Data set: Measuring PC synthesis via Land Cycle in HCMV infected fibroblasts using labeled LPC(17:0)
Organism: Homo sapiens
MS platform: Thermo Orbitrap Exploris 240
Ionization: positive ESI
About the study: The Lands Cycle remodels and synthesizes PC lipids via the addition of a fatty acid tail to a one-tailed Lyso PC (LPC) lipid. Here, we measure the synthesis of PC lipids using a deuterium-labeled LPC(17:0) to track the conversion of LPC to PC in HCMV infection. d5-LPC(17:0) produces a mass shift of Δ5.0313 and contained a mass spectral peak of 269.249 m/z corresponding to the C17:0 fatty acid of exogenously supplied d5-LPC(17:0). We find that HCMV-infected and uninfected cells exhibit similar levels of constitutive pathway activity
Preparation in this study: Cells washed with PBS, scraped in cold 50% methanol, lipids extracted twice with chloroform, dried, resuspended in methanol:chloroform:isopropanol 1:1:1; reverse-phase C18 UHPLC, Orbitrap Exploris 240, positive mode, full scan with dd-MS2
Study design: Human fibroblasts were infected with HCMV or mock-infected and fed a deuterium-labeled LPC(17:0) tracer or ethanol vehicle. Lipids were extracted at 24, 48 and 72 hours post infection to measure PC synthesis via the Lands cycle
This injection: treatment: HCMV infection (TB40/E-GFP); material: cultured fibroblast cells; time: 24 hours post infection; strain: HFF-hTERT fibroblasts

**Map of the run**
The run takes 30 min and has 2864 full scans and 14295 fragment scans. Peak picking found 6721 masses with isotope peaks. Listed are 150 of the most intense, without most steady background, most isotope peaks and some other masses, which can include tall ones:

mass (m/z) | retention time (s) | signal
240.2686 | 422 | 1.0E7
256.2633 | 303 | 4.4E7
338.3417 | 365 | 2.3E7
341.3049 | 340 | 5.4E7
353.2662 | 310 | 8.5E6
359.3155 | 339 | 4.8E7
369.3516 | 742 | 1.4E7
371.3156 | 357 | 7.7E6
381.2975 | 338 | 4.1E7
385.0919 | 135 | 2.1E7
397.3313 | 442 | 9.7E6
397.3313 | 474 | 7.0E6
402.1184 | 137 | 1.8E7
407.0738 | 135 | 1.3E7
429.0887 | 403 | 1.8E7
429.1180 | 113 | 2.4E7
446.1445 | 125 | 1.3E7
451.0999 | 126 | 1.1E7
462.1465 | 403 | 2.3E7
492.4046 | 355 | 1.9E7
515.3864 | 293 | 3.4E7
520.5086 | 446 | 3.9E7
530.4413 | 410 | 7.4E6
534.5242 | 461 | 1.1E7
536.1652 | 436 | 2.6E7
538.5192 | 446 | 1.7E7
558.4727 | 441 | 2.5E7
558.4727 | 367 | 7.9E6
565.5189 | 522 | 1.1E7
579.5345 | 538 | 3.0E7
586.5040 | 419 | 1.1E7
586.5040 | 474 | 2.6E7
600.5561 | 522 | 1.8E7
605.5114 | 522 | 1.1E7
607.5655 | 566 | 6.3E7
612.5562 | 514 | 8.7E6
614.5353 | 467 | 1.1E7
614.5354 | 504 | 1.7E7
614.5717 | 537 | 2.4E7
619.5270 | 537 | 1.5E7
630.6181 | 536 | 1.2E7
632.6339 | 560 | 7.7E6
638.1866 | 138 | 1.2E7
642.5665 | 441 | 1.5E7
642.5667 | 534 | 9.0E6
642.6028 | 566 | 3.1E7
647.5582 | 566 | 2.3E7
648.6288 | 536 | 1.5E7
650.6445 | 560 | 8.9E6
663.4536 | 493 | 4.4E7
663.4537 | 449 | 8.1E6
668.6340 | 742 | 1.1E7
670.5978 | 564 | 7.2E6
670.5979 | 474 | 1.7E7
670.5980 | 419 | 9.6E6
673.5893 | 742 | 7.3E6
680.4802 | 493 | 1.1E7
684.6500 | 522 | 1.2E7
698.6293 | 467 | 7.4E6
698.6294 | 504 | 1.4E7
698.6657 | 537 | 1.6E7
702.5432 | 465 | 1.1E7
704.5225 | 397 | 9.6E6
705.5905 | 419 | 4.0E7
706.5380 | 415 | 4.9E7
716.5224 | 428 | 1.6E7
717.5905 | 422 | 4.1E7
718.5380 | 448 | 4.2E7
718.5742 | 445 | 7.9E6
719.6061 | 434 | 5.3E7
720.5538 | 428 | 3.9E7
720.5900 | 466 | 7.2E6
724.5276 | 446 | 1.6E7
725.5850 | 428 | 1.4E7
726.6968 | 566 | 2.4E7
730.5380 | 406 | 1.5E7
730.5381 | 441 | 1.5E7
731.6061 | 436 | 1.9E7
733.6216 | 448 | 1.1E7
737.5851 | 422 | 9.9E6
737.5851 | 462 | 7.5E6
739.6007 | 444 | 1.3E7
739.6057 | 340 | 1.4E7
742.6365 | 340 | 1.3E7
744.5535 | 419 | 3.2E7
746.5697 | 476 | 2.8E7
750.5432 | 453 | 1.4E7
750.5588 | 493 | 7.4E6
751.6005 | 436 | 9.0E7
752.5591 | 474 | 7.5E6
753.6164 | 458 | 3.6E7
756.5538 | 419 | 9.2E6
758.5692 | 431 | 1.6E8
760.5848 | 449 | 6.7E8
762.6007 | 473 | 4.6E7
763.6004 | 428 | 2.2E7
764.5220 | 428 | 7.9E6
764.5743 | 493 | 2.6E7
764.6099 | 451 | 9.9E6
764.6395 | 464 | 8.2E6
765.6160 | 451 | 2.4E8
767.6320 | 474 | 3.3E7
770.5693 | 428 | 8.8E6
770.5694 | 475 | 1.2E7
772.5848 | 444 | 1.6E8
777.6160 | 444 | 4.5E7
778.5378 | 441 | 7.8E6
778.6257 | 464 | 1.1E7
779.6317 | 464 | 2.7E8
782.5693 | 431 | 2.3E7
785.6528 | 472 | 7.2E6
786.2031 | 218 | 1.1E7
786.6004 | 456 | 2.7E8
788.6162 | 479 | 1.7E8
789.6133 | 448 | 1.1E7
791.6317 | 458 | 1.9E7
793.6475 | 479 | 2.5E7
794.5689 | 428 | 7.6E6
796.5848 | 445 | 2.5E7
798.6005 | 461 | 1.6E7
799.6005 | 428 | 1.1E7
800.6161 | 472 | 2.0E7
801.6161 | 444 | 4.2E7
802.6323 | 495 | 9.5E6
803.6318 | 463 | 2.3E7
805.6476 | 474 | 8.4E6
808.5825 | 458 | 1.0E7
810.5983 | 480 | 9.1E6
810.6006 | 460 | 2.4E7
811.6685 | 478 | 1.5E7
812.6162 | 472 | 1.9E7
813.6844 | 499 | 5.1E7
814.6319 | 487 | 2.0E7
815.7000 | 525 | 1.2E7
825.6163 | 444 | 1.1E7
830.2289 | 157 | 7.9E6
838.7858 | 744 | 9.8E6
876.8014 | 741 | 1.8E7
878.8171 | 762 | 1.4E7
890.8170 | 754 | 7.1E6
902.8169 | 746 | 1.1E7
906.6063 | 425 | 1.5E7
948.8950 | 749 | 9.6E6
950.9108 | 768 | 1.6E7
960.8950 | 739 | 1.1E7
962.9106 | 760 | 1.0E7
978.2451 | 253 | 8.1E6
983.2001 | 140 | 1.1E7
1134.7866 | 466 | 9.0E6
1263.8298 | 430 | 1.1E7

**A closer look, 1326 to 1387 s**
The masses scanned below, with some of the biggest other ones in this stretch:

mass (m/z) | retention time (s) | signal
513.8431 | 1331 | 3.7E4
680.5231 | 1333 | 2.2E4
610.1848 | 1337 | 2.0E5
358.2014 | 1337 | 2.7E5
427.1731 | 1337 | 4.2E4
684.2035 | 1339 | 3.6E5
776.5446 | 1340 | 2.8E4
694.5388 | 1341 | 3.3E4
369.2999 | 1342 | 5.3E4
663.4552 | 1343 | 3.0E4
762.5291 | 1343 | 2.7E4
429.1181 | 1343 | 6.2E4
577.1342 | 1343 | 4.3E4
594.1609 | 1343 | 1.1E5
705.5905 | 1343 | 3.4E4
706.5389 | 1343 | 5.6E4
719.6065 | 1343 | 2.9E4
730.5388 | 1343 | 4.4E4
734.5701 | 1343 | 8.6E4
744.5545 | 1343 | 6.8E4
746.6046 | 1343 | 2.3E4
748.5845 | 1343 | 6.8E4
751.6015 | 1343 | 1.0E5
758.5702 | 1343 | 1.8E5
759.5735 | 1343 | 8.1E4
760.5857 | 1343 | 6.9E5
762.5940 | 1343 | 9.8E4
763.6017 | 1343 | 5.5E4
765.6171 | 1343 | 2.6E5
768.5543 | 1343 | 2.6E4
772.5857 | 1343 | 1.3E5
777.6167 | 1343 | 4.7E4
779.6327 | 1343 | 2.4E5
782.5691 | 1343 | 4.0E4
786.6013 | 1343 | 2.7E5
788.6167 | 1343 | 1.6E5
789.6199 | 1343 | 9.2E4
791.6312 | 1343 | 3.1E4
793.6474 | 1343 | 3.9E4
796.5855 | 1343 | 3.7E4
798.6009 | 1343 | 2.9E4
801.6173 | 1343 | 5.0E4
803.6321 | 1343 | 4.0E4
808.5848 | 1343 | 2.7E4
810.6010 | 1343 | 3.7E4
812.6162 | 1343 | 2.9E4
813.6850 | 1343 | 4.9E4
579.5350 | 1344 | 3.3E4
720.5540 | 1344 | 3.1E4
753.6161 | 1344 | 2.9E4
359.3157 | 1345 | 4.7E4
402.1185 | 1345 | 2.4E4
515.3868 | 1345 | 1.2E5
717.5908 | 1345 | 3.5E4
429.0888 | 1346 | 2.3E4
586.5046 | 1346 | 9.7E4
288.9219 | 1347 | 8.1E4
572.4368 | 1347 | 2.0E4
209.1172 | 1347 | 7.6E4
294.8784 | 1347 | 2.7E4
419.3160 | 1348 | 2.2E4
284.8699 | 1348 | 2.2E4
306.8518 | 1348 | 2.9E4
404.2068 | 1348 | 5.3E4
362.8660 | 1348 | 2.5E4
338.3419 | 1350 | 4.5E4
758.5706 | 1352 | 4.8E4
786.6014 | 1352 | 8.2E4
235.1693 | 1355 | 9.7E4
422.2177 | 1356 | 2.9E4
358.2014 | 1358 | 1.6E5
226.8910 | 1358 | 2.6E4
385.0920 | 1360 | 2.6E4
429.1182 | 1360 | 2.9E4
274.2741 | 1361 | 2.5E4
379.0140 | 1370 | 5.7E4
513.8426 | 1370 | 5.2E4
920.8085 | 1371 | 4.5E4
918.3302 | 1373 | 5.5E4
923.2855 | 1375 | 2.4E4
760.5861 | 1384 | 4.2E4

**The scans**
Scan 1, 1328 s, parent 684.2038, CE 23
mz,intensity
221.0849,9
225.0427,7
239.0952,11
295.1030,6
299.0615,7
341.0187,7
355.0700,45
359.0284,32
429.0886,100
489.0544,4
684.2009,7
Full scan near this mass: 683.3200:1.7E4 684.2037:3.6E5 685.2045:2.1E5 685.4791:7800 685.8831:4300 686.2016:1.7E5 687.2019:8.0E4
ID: Likely siloxane background ion. Confidence 0.95.

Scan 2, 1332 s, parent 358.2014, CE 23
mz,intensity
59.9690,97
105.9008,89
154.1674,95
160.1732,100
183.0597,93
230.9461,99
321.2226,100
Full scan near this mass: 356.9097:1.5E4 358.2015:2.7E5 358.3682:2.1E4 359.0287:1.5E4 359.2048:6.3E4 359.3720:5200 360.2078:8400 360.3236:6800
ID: Ion formula C21H28NO4+; adduct and structure open. This scan alone may not settle the call.

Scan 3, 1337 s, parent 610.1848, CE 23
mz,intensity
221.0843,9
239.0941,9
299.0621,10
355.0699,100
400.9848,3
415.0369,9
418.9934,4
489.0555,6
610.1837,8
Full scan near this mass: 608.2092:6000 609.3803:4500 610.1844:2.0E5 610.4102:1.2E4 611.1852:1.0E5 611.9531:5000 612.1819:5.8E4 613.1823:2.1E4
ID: Likely siloxane background ion. Confidence 0.95.

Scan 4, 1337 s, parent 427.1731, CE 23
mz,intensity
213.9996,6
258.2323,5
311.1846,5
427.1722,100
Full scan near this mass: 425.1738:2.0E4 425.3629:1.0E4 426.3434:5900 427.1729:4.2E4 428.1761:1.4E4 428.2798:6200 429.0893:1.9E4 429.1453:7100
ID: Tentative composition C22H28NaO7+. This ion alone may not settle the call.

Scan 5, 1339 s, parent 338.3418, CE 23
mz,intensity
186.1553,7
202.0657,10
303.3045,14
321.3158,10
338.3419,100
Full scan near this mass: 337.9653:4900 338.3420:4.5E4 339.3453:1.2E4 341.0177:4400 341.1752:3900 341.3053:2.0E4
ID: Ion formula C22H44NO+; adduct and structure open. Confidence 1.00.
Fragment ions:
- 338.3419 C22H44NO+ (precursor)
- 321.3158 C22H41O+ (NH3 lost)
- 303.3045 C22H39+ (H2O + NH3 lost)

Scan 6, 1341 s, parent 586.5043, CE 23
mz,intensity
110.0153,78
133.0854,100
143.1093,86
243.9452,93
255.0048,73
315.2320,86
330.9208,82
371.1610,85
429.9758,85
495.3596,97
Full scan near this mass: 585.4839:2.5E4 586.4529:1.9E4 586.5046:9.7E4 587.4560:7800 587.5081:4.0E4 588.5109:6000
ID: Ion formula C34H68NO6+; adduct and structure open. This scan alone may not settle the call. Some main peaks are unassigned, so the spectrum may be mixed.

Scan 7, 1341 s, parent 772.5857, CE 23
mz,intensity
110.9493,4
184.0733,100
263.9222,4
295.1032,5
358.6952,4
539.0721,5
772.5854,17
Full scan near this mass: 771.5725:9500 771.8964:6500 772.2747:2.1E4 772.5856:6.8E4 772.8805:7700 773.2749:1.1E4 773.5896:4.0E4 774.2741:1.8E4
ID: Tentative composition C43H83NO8P+. Confidence 0.82. Likely class: Glycerophospholipids.
Fragment ions:
- 772.5854 C43H83NO8P+ (precursor)
- 184.0733 C5H15NO4P+

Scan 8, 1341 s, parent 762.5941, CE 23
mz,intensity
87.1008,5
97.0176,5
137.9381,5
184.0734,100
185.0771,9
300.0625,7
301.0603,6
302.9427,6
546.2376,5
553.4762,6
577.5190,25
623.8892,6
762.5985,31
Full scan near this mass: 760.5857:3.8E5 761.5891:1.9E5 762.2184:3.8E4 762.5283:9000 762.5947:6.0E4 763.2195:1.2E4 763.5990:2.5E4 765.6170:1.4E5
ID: Tentatively the lipid PC 34:1 (C42H82NO8P, [M+H]+). What was isolated is the M+2 isotope of that ion. Confidence 0.61.

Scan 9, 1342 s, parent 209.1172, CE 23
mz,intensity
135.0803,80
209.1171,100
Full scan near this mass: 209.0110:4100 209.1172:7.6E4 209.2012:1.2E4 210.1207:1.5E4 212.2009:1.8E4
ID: Ion formula C12H17O3+; adduct and structure open. This scan alone may not settle the call. Confidence 0.96.
Fragment ions:
- 209.1171 C12H17O3+ (precursor)
- 135.0803 C9H11O+ (C3H6O2 lost)

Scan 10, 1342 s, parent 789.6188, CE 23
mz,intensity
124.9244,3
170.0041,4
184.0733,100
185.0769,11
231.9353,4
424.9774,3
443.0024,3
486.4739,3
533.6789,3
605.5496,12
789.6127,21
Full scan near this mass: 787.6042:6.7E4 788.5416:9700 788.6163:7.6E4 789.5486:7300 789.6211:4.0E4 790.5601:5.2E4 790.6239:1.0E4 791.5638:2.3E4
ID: Lipid PC 36:1 (C44H86NO8P, [M+H]+); chains and positions are not fixed. What was isolated is the M+1 isotope of that ion. Confidence 0.92.

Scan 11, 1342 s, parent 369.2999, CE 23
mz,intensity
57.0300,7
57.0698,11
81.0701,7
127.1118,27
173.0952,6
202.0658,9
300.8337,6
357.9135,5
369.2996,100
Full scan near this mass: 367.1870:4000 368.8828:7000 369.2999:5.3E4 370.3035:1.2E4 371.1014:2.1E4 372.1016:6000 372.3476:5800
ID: Ion formula C22H41O4+; adduct and structure open. Confidence 0.98.
Fragment ions:
- 369.2996 C22H41O4+ (precursor)
- 173.0952 C12H13O+
- 127.1118 C8H15O+
- 81.0701 C6H9+
- 57.0698 C4H9+

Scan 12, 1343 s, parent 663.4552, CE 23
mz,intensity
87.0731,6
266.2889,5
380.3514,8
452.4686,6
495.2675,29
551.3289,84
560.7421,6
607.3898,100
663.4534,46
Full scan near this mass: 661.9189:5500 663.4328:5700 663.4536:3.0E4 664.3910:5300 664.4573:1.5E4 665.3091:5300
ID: [M+H]+ of C42H63O4P, probably Tris(2,4-di-tert-butylphenyl)phosphate, CC(C)(C)c1ccc(OP(=O)(Oc2ccc(C(C)(C)C)cc2C(C)(C)C)Oc2ccc(C(C)(C)C)cc2C(C)(C)C)c(C(C)(C)C)c1. Confidence 0.77. Likely class: Organic phosphoric acids and derivatives.
Fragment ions:
- 663.4534 C42H64O4P+ (precursor)
- 607.3898 C38H56O4P+ (C4H8 lost)
- 551.3289 C34H48O4P+
Chance of each structure for C42H63O4P [M+H]+:
- Tris(2,4-di-tert-butylphenyl)phosphate, CC(C)(C)c1ccc(OP(=O)(Oc2ccc(C(C)(C)C)cc2C(C)(C)C)Oc2ccc(C(C)(C)C)cc2C(C)(C)C)c(C(C)(C)C)c1: 0.77
- other: 0.23

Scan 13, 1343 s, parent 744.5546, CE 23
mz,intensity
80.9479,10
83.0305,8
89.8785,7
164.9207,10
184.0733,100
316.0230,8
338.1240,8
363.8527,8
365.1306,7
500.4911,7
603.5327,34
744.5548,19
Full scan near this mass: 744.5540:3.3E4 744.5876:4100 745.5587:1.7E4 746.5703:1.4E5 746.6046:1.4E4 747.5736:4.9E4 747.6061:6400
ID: Tentative composition C41H79NO8P+. Confidence 0.74.
Fragment ions:
- 744.5548 C41H79NO8P+ (precursor)
- 603.5327 C39H71O4+
- 184.0733 C5H15NO4P+

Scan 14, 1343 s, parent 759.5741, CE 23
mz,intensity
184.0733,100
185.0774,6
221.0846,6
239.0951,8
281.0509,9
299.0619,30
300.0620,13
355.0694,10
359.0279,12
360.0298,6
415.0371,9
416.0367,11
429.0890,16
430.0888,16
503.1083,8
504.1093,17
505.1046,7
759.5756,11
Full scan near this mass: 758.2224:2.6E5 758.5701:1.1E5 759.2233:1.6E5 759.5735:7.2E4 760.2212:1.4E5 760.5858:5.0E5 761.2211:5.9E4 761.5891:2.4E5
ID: Likely the lipid PC 34:2 (C42H80NO8P, [M+H]+). What was isolated is the M+1 isotope of that ion. Confidence 0.81. The spectrum may be mixed.

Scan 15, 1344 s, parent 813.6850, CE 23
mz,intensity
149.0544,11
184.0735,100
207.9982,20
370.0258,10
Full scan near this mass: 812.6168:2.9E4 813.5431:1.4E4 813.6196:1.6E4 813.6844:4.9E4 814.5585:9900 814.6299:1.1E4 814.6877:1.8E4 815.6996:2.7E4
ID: Ion C47H94N2O6P+, likely [M+H]+ of C47H93N2O6P; structure open. Confidence 0.82. Likely class: Sphingolipids.
Fragment ions:
- 184.0735 C5H15NO4P+

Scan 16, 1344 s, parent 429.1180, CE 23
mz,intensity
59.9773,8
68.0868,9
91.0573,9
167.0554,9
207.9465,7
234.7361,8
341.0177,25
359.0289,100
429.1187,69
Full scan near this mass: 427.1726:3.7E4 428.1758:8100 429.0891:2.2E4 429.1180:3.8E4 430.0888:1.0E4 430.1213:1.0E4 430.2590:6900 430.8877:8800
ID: Likely siloxane background ion. Confidence 0.95.

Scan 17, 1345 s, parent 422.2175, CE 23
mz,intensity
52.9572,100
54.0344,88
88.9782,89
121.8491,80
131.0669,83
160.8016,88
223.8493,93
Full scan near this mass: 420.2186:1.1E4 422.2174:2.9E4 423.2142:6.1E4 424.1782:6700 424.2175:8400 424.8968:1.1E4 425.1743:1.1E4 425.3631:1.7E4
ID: Tentative composition C22H32NO7+. This scan alone may not settle the call. Some main peaks are unassigned, so the spectrum may be mixed.

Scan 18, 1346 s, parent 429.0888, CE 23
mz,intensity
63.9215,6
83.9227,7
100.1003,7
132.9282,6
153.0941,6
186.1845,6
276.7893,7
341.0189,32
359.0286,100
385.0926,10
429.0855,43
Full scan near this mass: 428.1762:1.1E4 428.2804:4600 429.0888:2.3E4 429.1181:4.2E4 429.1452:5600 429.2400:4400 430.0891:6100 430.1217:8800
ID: Likely siloxane background ion. This scan alone may not settle the call. Confidence 0.93. The spectrum may be mixed.

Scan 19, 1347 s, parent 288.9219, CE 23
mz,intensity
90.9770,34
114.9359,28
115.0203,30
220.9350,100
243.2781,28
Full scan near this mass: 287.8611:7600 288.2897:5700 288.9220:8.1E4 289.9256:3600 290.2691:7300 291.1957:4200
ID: Likely inorganic or metal-containing ion. Confidence 0.65.

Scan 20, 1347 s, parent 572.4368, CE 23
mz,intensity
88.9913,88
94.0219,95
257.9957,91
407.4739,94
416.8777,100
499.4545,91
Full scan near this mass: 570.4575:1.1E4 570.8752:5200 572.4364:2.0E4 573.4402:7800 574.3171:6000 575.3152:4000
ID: Tentative composition C28H62NO10+. This scan alone may not settle the call. Some main peaks are unassigned, so the spectrum may be mixed.

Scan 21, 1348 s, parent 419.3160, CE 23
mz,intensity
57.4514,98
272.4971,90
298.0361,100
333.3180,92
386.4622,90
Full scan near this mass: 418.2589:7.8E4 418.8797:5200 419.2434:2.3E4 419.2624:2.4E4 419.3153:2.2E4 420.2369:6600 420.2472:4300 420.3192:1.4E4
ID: Tentative composition C26H43O4+. This scan alone may not settle the call. Some main peaks are unassigned, so the spectrum may be mixed. The spectrum may be mixed.

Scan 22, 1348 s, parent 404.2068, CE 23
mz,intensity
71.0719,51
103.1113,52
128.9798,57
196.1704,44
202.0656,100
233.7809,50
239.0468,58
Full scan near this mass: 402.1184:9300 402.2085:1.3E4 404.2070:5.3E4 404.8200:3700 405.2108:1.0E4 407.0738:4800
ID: Tentative composition C22H30NO6+. This ion alone may not settle the call. Confidence 0.64.
Fragment ions:
- 202.0656 C15H8N+
- 196.1704 C12H22NO+
- 103.1113 C6H15O+

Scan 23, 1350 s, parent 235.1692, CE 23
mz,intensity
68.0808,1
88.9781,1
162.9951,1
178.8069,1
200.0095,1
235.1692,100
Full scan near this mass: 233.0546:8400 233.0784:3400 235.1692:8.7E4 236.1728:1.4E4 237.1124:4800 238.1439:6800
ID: Tentative composition C15H23O2+. This scan alone may not settle the call.

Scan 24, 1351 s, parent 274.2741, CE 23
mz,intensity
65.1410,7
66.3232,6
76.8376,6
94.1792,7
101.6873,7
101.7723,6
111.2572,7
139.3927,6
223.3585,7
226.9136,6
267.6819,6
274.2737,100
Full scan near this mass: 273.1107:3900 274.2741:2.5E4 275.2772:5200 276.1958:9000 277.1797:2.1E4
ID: Tentative composition C16H36NO2+. This scan alone may not settle the call.

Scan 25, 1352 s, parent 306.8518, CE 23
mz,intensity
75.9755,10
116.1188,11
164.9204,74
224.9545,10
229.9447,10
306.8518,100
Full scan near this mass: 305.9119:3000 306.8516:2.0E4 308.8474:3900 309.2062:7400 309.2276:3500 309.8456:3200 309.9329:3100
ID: Likely inorganic or metal-containing ion. Confidence 0.65.

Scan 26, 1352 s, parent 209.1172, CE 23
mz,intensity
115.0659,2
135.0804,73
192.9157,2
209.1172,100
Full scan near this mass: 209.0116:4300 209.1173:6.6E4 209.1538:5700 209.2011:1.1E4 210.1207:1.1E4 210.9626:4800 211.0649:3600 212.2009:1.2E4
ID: Ion formula C12H17O3+; adduct and structure open. Confidence 0.99.
Fragment ions:
- 209.1172 C12H17O3+ (precursor)
- 135.0804 C9H11O+ (C3H6O2 lost)

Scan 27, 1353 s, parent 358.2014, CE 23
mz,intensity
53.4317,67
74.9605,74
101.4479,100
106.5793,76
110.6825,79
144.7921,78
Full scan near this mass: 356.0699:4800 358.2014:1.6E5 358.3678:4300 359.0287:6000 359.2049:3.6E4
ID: Tentative composition C21H28NO4+. This scan alone may not settle the call. Some main peaks are unassigned, so the spectrum may be mixed.

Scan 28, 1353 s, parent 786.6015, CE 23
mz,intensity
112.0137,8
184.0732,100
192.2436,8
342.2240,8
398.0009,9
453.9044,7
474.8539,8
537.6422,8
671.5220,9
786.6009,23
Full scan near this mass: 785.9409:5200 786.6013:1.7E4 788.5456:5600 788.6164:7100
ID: Fragments are those of a phosphatidylcholine. Mass fits PC 36:2, C44H84NO8P, as [M+H]+.
Fragment ions:
- 786.6009 C44H85NO8P+ (precursor)
- 184.0732 C5H15NO4P+

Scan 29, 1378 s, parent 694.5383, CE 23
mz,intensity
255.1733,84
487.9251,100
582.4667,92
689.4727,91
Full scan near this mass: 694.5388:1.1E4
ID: Tentative composition C37H77NO8P+. Some main peaks are unassigned, so the spectrum may be mixed.

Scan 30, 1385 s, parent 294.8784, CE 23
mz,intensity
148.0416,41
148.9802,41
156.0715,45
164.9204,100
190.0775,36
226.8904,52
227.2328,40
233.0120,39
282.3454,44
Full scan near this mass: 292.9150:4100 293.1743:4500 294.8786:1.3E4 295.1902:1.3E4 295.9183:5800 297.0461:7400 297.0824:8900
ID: Likely inorganic or metal-containing ion. This scan alone may not settle the call. Confidence 0.78. The spectrum may be mixed.

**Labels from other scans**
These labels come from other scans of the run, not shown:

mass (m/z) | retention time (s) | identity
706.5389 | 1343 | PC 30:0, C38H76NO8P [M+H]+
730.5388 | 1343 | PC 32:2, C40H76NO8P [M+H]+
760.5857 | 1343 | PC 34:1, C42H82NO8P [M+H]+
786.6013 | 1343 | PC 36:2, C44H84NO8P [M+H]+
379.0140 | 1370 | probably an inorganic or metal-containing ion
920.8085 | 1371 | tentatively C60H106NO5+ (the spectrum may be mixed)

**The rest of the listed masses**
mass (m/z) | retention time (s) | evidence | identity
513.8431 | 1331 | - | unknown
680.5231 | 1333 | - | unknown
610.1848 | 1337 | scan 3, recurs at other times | probably a siloxane background ion (perhaps background, or a peak's tail)
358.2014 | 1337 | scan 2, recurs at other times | probably C21H28NO4+ (perhaps background, or a peak's tail)
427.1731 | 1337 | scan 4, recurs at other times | tentatively C22H28NaO7+ (perhaps background, or a peak's tail)
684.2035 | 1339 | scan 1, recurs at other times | probably a siloxane background ion (perhaps background, or a peak's tail)
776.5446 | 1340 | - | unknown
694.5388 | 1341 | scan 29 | tentatively C37H77NO8P+ (the spectrum may be mixed)
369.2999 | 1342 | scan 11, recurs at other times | C22H41O4+ (perhaps background, or a peak's tail)
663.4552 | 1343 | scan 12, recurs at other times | likely Tris(2,4-di-tert-butylphenyl)phosphate, C42H63O4P [M+H]+, usually a lab contaminant (perhaps background, or a peak's tail)
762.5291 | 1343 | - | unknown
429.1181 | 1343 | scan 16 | probably a siloxane background ion
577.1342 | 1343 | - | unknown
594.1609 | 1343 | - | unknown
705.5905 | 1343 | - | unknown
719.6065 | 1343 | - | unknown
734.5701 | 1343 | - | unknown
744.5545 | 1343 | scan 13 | tentatively C41H79NO8P+
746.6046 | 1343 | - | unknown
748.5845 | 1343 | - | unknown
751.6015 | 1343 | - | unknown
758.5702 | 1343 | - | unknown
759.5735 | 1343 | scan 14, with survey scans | probably an isotope peak of 758.5702
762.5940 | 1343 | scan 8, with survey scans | probably an isotope peak of 760.5857
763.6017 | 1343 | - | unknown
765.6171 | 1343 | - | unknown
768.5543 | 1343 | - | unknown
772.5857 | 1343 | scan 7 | tentatively C43H83NO8P+
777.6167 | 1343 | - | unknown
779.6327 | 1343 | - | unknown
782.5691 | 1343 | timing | probably [M+Na]+ of the molecule that gives 760.5857 (PC 34:1)
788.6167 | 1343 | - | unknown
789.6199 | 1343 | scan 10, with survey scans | probably an isotope peak of 788.6167
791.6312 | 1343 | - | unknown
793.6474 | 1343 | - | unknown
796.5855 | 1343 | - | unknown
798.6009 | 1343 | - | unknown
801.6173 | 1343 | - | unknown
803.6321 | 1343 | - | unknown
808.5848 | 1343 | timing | probably [M+Na]+ of the molecule that gives 786.6013 (PC 36:2)
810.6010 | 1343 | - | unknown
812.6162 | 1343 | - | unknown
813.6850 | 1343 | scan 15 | probably C47H93N2O6P [M+H]+
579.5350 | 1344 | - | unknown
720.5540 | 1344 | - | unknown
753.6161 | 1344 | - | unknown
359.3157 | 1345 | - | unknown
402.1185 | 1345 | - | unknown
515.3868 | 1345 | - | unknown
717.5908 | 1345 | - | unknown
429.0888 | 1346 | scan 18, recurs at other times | probably a siloxane background ion (perhaps background, or a peak's tail)
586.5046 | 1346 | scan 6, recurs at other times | probably C34H68NO6+ (the spectrum may be mixed) (perhaps background, or a peak's tail)
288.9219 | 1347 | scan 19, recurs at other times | probably an inorganic or metal-containing ion (perhaps background, or a peak's tail)
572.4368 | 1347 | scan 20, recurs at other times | tentatively C28H62NO10+ (the spectrum may be mixed) (perhaps background, or a peak's tail)
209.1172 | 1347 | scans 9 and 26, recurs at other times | probably C12H17O3+ (perhaps background, or a peak's tail)
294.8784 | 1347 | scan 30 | probably an inorganic or metal-containing ion
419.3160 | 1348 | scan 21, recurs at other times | tentatively C26H43O4+ (the spectrum may be mixed) (perhaps background, or a peak's tail)
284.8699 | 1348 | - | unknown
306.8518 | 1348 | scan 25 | probably an inorganic or metal-containing ion
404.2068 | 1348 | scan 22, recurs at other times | tentatively C22H30NO6+ (perhaps background, or a peak's tail)
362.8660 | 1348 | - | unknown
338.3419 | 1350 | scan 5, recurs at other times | C22H44NO+ (perhaps background, or a peak's tail)
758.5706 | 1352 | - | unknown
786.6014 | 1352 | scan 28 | PC 36:2, C44H84NO8P [M+H]+
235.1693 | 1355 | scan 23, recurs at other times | tentatively C15H23O2+ (perhaps background, or a peak's tail)
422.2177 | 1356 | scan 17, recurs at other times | tentatively C22H32NO7+ (the spectrum may be mixed) (perhaps background, or a peak's tail)
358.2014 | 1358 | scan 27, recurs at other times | tentatively C21H28NO4+ (the spectrum may be mixed) (perhaps background, or a peak's tail)
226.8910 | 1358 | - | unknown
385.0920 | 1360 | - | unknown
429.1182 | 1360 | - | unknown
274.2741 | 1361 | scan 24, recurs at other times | tentatively C16H36NO2+ (perhaps background, or a peak's tail)
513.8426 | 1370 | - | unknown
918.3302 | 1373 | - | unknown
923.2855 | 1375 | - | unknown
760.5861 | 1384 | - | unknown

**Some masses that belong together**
- At 1343 s, 2 masses probably come from one molecule, PC 34:1 (C42H82NO8P): 760.5857 [M+H]+ and 782.5691 [M+Na]+.
- At 1343 s, 2 masses probably come from one molecule, PC 36:2 (C44H84NO8P): 786.6013 [M+H]+ and 808.5848 [M+Na]+.